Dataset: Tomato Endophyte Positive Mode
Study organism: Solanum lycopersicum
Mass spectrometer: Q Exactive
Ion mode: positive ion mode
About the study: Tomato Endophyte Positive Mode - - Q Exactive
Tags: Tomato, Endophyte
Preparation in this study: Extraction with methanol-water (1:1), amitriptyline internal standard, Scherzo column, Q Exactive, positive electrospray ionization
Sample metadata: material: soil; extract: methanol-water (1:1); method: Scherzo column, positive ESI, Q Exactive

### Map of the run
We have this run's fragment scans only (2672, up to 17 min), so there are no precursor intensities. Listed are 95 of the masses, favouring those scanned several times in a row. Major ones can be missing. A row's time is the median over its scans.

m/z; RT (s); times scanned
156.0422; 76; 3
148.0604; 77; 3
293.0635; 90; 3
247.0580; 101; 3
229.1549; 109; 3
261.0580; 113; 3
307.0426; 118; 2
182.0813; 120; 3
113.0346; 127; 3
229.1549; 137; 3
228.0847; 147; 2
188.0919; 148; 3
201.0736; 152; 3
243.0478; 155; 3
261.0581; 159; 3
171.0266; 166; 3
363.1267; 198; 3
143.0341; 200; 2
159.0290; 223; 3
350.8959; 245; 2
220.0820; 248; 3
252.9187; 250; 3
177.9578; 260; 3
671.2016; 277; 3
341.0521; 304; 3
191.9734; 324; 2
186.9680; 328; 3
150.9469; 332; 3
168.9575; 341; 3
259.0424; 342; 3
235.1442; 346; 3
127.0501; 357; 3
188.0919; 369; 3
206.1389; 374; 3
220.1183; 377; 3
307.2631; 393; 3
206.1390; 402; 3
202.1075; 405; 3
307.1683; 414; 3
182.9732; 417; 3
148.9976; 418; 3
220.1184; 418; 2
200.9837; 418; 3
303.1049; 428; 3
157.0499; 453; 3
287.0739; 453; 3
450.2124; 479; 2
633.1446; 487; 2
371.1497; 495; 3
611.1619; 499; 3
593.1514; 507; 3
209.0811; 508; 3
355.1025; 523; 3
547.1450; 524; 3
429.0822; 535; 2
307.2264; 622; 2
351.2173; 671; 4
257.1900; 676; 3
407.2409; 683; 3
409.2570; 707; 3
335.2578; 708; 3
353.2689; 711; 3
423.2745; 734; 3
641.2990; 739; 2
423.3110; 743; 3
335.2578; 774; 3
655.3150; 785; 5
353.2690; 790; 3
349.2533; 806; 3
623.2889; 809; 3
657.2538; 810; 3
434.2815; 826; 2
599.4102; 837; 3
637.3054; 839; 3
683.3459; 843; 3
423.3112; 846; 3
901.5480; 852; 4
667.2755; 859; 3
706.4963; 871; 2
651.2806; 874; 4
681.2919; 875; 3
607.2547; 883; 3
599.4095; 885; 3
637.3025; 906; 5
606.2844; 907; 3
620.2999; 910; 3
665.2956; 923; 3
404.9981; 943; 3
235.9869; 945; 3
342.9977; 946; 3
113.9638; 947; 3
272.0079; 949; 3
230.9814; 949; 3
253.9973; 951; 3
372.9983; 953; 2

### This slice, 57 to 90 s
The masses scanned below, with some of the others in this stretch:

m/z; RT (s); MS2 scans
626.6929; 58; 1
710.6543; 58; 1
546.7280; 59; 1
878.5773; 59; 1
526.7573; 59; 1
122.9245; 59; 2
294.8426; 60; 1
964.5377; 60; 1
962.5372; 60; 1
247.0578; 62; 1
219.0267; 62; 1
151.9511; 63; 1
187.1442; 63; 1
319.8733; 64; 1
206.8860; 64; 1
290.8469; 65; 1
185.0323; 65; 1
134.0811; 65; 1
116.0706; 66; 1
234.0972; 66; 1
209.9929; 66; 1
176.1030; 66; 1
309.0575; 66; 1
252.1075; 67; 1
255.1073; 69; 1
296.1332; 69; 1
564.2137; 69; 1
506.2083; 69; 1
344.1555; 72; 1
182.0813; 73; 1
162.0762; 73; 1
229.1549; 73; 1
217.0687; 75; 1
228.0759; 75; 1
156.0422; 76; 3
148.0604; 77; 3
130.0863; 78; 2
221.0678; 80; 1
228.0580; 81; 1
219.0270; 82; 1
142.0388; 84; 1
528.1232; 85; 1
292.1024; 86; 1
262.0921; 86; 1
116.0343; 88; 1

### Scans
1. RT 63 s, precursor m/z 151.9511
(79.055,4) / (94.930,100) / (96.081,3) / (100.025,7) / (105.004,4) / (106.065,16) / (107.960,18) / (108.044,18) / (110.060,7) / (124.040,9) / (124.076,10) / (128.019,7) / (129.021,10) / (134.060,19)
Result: Precursor loses CO2 to 107.960.

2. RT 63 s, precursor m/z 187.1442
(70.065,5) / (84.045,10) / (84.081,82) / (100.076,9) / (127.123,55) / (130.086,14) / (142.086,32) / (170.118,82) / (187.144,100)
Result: Ion C9H19N2O2+, likely [M+H]+ of C9H18N2O2; structure open.
Candidates for C9H18N2O2 [M+H]+, with the chance of each: 2-[1-(3-aminopropyl)pyrrolidin-2-yl]acetic acid, NCCCN1CCCC1CC(=O)O: 44%; other: 56%
Peak assignments: m/z 70.065 C4H8N+; m/z 84.045 C4H6NO+; m/z 84.081 C5H10N+; m/z 100.076 C5H10NO+ loss of C4H9NO; m/z 127.123 C7H15N2+ loss of C2H4O2; m/z 130.086 C6H12NO2+ loss of C3H7N; m/z 142.086 C7H12NO2+ loss of C2H7N; m/z 170.118 C9H16NO2+ loss of NH3; m/z 187.144 precursor

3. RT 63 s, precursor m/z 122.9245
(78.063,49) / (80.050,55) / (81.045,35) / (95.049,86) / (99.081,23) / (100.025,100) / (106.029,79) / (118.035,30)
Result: Unassigned.

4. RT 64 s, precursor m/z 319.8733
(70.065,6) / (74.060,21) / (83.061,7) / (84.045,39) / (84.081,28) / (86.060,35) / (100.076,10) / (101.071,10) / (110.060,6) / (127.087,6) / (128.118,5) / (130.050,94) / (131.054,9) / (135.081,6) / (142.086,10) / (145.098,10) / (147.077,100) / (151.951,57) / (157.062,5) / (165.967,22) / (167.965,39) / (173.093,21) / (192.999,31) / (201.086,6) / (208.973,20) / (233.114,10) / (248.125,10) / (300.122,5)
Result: Fragments with one fitting formula: 110.060 C6H8NO+, 101.071 C4H9N2O+, 100.076 C5H10NO+, 86.060 C4H8NO+, 84.081 C5H10N+, 84.045 C4H6NO+, 83.061 C4H7N2+, 74.060 C3H8NO+, 70.065 C4H8N+.

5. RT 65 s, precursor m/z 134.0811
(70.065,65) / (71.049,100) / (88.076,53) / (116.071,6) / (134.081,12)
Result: Ion formula C5H12NO3+; adduct and structure open. Class: Carboxylic acids and derivatives.
Peak assignments: m/z 70.065 C4H8N+ loss of CH2O2 + H2O; m/z 71.049 C4H7O+ loss of CH5NO2; m/z 88.076 C4H10NO+ loss of CH2O2; m/z 116.071 C5H10NO2+ loss of H2O; m/z 134.081 precursor

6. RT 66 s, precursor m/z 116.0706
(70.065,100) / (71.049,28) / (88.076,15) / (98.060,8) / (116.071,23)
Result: Ion formula C5H10NO2+; adduct and structure open. Class: Carboxylic acids and derivatives.
Peak assignments: m/z 70.065 C4H8N+ loss of CH2O2; m/z 71.049 C4H7O+ loss of CH3NO; m/z 88.076 C4H10NO+ loss of CO; m/z 98.060 C5H8NO+ loss of H2O; m/z 116.071 precursor

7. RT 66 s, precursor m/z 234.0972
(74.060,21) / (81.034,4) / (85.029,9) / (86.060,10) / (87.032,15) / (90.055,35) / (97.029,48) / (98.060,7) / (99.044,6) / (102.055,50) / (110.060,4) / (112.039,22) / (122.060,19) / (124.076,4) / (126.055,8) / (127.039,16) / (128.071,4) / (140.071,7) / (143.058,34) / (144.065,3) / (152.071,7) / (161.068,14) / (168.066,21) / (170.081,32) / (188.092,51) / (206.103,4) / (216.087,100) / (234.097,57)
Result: Ion formula C9H16NO6+; adduct and structure open. Class: Carboxylic acids and derivatives.
Peak assignments: m/z 74.060 C3H8NO+; m/z 85.029 C4H5O2+; m/z 86.060 C4H8NO+; m/z 90.055 C3H8NO2+; m/z 97.029 C5H5O2+; m/z 98.060 C5H8NO+; m/z 99.044 C5H7O2+; m/z 102.055 C4H8NO2+; m/z 112.039 C5H6NO2+; m/z 122.060 C7H8NO+; m/z 124.076 C7H10NO+; m/z 126.055 C6H8NO2+; m/z 127.039 C6H7O3+; m/z 140.071 C7H10NO2+ loss of C2H6O4; m/z 152.071 C8H10NO2+; m/z 168.066 C8H10NO3+; m/z 170.081 C8H12NO3+ loss of CH2O2 + H2O; m/z 188.092 C8H14NO4+ loss of CH2O2; m/z 206.103 C8H16NO5+ loss of CO; m/z 216.087 C9H14NO5+ loss of H2O; m/z 234.097 precursor

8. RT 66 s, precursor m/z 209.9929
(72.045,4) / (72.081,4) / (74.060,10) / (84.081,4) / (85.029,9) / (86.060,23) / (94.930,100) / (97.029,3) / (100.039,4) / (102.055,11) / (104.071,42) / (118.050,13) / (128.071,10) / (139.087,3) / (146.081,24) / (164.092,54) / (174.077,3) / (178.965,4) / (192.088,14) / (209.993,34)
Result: Unknown.

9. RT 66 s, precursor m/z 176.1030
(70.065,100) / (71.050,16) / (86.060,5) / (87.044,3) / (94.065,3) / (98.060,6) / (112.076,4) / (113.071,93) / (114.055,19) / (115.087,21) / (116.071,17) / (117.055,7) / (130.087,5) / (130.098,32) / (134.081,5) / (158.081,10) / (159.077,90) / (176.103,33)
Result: Level 2: Citrulline | C6H13N3O3 | [M+H]+ | O=C(O)C(N)CCCNC(N)=O. (Organic acids and derivatives / Carboxylic acids and derivatives).
Peak assignments: m/z 70.065 C4H8N+; m/z 86.060 C4H8NO+ loss of C2H6N2O2; m/z 113.071 C5H9N2O+ loss of CH5NO2; m/z 114.055 C5H8NO2+ loss of CH6N2O; m/z 115.087 C5H11N2O+ loss of CH3NO2; m/z 116.071 C5H10NO2+ loss of CH4N2O; m/z 130.098 C5H12N3O+ loss of CH2O2; m/z 159.077 C6H11N2O3+ loss of NH3; m/z 176.103 precursor

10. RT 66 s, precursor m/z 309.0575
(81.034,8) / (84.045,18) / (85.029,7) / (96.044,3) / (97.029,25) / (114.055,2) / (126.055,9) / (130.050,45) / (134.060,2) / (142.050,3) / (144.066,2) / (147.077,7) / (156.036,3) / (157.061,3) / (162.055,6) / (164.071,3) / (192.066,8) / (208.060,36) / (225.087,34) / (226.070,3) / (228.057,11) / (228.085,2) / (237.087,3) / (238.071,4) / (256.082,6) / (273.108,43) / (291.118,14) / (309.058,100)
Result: Fragments with one fitting formula: 147.077 C5H11N2O3+, 97.029 C5H5O2+, 85.029 C4H5O2+, 84.045 C4H6NO+, 81.034 C5H5O+.

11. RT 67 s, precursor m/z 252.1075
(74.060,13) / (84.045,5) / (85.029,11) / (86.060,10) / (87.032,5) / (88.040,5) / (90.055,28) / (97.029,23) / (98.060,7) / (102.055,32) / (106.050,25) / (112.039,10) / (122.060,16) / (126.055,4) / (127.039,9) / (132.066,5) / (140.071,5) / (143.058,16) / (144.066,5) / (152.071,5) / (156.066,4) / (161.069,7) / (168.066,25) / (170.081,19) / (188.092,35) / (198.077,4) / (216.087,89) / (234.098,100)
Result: Ion C9H18NO7+, likely [M+H]+ of C9H17NO7; structure open. Class: Carboxylic acids and derivatives.
Candidates for C9H17NO7 [M+H]+, with the chance of each: N-(1-Deoxy-1-fructosyl)alanine, CC(NCC1(O)OC(CO)C(O)C1O)C(=O)O: 17%; N-(1-deoxy-fructopyranos-1-yl)-alanine betaine, CC(NCC1(O)OCC(O)C(O)C1O)C(=O)O: 11%; CC(NCC(=O)C(O)C(O)C(O)CO)C(=O)O: 6%; CC(NC(C=O)C(O)C(O)C(O)CO)C(=O)O: 4%; CC(NC1(CO)OCC(O)C(O)C1O)C(=O)O: 4%; other: 58%
Peak assignments: m/z 74.060 C3H8NO+; m/z 84.045 C4H6NO+; m/z 85.029 C4H5O2+; m/z 86.060 C4H8NO+; m/z 88.040 C3H6NO2+; m/z 90.055 C3H8NO2+; m/z 97.029 C5H5O2+; m/z 98.060 C5H8NO+; m/z 102.055 C4H8NO2+; m/z 106.050 C3H8NO3+; m/z 112.039 C5H6NO2+; m/z 122.060 C7H8NO+; m/z 126.055 C6H8NO2+; m/z 127.039 C6H7O3+; m/z 132.066 C5H10NO3+; m/z 140.071 C7H10NO2+; m/z 144.066 C6H10NO3+; m/z 152.071 C8H10NO2+; m/z 156.066 C7H10NO3+; m/z 168.066 C8H10NO3+; m/z 170.081 C8H12NO3+; m/z 188.092 C8H14NO4+ loss of CH2O2 + H2O; m/z 198.077 C9H12NO4+ loss of 3 H2O; m/z 216.087 C9H14NO5+ loss of 2 H2O; m/z 234.098 C9H16NO6+ loss of H2O

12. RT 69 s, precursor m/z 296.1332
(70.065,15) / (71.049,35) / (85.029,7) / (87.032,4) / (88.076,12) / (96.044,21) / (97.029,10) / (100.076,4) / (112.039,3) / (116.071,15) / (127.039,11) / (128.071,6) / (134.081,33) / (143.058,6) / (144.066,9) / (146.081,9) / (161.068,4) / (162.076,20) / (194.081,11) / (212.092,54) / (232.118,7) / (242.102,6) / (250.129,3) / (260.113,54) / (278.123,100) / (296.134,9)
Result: Ion C11H22NO8+, likely [M+H]+ of C11H21NO8; structure open.
Peak assignments: m/z 70.065 C4H8N+; m/z 71.049 C4H7O+; m/z 85.029 C4H5O2+; m/z 88.076 C4H10NO+; m/z 96.044 C5H6NO+; m/z 97.029 C5H5O2+; m/z 116.071 C5H10NO2+; m/z 127.039 C6H7O3+; m/z 128.071 C6H10NO2+; m/z 134.081 C5H12NO3+; m/z 144.066 C6H10NO3+; m/z 146.081 C6H12NO3+; m/z 162.076 C6H12NO4+; m/z 194.081 C10H12NO3+; m/z 212.092 C10H14NO4+; m/z 232.118 C10H18NO5+ loss of CH2O2 + H2O; m/z 242.102 C11H16NO5+ loss of 3 H2O; m/z 260.113 C11H18NO6+ loss of 2 H2O; m/z 278.123 C11H20NO7+ loss of H2O; m/z 296.134 precursor

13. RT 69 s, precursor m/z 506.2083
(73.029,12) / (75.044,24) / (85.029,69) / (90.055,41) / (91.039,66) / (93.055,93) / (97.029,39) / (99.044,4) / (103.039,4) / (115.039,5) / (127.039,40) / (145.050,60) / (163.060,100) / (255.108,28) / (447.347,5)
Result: Best ion formula, uncertain: C18H36NO15+.
Peak assignments: m/z 73.029 C3H5O2+; m/z 75.044 C3H7O2+; m/z 85.029 C4H5O2+; m/z 91.039 C3H7O3+; m/z 93.055 C3H9O3+; m/z 97.029 C5H5O2+; m/z 99.044 C5H7O2+; m/z 115.039 C5H7O3+; m/z 127.039 C6H7O3+; m/z 145.050 C6H9O4+; m/z 163.060 C6H11O5+; m/z 255.108 C9H19O8+

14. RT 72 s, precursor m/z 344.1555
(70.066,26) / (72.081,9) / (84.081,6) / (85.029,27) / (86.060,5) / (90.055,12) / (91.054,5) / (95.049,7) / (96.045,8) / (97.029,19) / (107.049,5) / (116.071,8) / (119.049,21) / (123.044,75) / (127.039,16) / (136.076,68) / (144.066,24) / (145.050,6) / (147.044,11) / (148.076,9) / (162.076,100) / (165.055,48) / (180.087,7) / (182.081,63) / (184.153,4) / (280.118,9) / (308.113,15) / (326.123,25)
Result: Fragments with one fitting formula: 144.066 C6H10NO3+, 136.076 C8H10NO+, 127.039 C6H7O3+, 123.044 C7H7O2+, 116.071 C5H10NO2+, 97.029 C5H5O2+, 96.045 C5H6NO+, 95.049 C6H7O+, 91.054 C7H7+, 90.055 C3H8NO2+, 85.029 C4H5O2+, 84.081 C5H10N+, 72.081 C4H10N+, 70.066 C4H8N+.

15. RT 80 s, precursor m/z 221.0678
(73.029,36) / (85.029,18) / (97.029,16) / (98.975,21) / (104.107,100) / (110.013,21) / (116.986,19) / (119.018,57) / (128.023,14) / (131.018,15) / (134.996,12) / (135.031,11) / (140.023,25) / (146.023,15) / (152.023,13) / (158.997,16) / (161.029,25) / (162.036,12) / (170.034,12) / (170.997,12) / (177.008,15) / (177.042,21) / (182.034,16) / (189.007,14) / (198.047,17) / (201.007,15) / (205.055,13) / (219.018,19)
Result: Fragments with one fitting formula: 104.107 C5H14NO+, 97.029 C5H5O2+, 85.029 C4H5O2+, 73.029 C3H5O2+.

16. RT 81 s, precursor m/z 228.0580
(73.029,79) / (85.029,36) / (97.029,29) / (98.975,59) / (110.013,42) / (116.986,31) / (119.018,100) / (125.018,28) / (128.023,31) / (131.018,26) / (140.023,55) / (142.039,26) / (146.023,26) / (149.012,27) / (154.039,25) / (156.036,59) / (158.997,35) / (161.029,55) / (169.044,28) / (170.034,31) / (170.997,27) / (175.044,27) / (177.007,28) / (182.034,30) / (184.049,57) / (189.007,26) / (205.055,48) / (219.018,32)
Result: Fragments with one fitting formula: 73.029 C3H5O2+.

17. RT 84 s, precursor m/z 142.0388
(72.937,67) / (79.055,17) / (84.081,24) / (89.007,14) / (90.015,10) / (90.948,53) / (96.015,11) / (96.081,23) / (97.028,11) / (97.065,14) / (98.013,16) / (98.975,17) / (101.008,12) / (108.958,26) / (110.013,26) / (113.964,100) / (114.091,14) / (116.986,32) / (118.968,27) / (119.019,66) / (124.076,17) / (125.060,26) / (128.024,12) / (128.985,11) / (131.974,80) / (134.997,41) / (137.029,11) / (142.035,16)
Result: Precursor loses CH4O to 110.013. Fragments with one fitting formula: 79.055 C6H7+.

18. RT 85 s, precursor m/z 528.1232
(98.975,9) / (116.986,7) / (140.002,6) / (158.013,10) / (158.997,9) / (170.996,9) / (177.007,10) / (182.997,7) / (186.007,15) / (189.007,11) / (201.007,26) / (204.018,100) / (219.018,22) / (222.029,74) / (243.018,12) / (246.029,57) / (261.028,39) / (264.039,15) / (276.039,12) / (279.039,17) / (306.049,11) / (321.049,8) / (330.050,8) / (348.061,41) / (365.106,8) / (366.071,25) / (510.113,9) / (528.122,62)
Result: Precursor loses C6H10O5 to 366.071, C6H12O6 to 348.061, C12H20O10 to 204.018.

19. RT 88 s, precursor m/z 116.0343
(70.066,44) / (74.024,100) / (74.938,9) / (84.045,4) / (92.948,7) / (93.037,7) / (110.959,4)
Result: Tentatively Aspartic acid, NC(CC(=O)O)C(=O)O (C4H7NO4, [M+H-H2O]+). Another ion of the same compound would help confirm this.
Peak assignments: m/z 74.024 C2H4NO2+ loss of C2H2O

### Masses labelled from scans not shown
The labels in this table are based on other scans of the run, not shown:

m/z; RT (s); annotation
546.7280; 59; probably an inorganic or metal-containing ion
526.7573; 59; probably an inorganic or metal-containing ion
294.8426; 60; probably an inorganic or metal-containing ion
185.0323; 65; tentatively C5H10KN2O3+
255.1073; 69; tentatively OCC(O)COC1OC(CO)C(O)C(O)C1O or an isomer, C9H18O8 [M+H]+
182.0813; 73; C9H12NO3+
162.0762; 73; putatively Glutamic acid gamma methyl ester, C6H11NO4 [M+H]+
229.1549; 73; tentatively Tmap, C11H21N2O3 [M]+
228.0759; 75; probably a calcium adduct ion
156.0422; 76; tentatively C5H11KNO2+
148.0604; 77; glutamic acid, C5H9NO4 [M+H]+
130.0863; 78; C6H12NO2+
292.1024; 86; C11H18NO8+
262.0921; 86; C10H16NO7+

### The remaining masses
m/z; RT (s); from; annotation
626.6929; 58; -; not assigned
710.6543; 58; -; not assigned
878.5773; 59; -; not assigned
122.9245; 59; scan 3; not assigned
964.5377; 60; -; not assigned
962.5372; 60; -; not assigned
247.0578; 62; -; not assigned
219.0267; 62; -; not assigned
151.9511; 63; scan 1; not assigned
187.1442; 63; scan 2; probably C9H18N2O2 [M+H]+
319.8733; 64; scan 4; not assigned
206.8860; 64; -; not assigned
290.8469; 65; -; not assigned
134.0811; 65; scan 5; C5H12NO3+
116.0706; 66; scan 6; C5H10NO2+
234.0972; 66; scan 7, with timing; probably [M+H-H2O]+ of the molecule that gives 252.1075 (C9H17NO7)
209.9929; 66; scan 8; not assigned
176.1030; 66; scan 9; putatively Citrulline, C6H13N3O3 [M+H]+
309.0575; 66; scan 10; not assigned
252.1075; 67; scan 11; probably C9H17NO7 [M+H]+
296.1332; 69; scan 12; probably C11H21NO8 [M+H]+
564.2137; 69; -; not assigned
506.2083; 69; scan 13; tentatively C18H36NO15+
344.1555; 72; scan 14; not assigned
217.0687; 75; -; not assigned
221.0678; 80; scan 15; not assigned
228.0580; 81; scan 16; not assigned
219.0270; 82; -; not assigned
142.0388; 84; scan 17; not assigned
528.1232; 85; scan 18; not assigned
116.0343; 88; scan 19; tentatively Aspartic acid, C4H7NO4 [M+H-H2O]+

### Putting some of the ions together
- At 67 s, 2 masses probably come from one molecule, C9H17NO7: 252.1075 [M+H]+ and 234.0972 [M+H-H2O]+.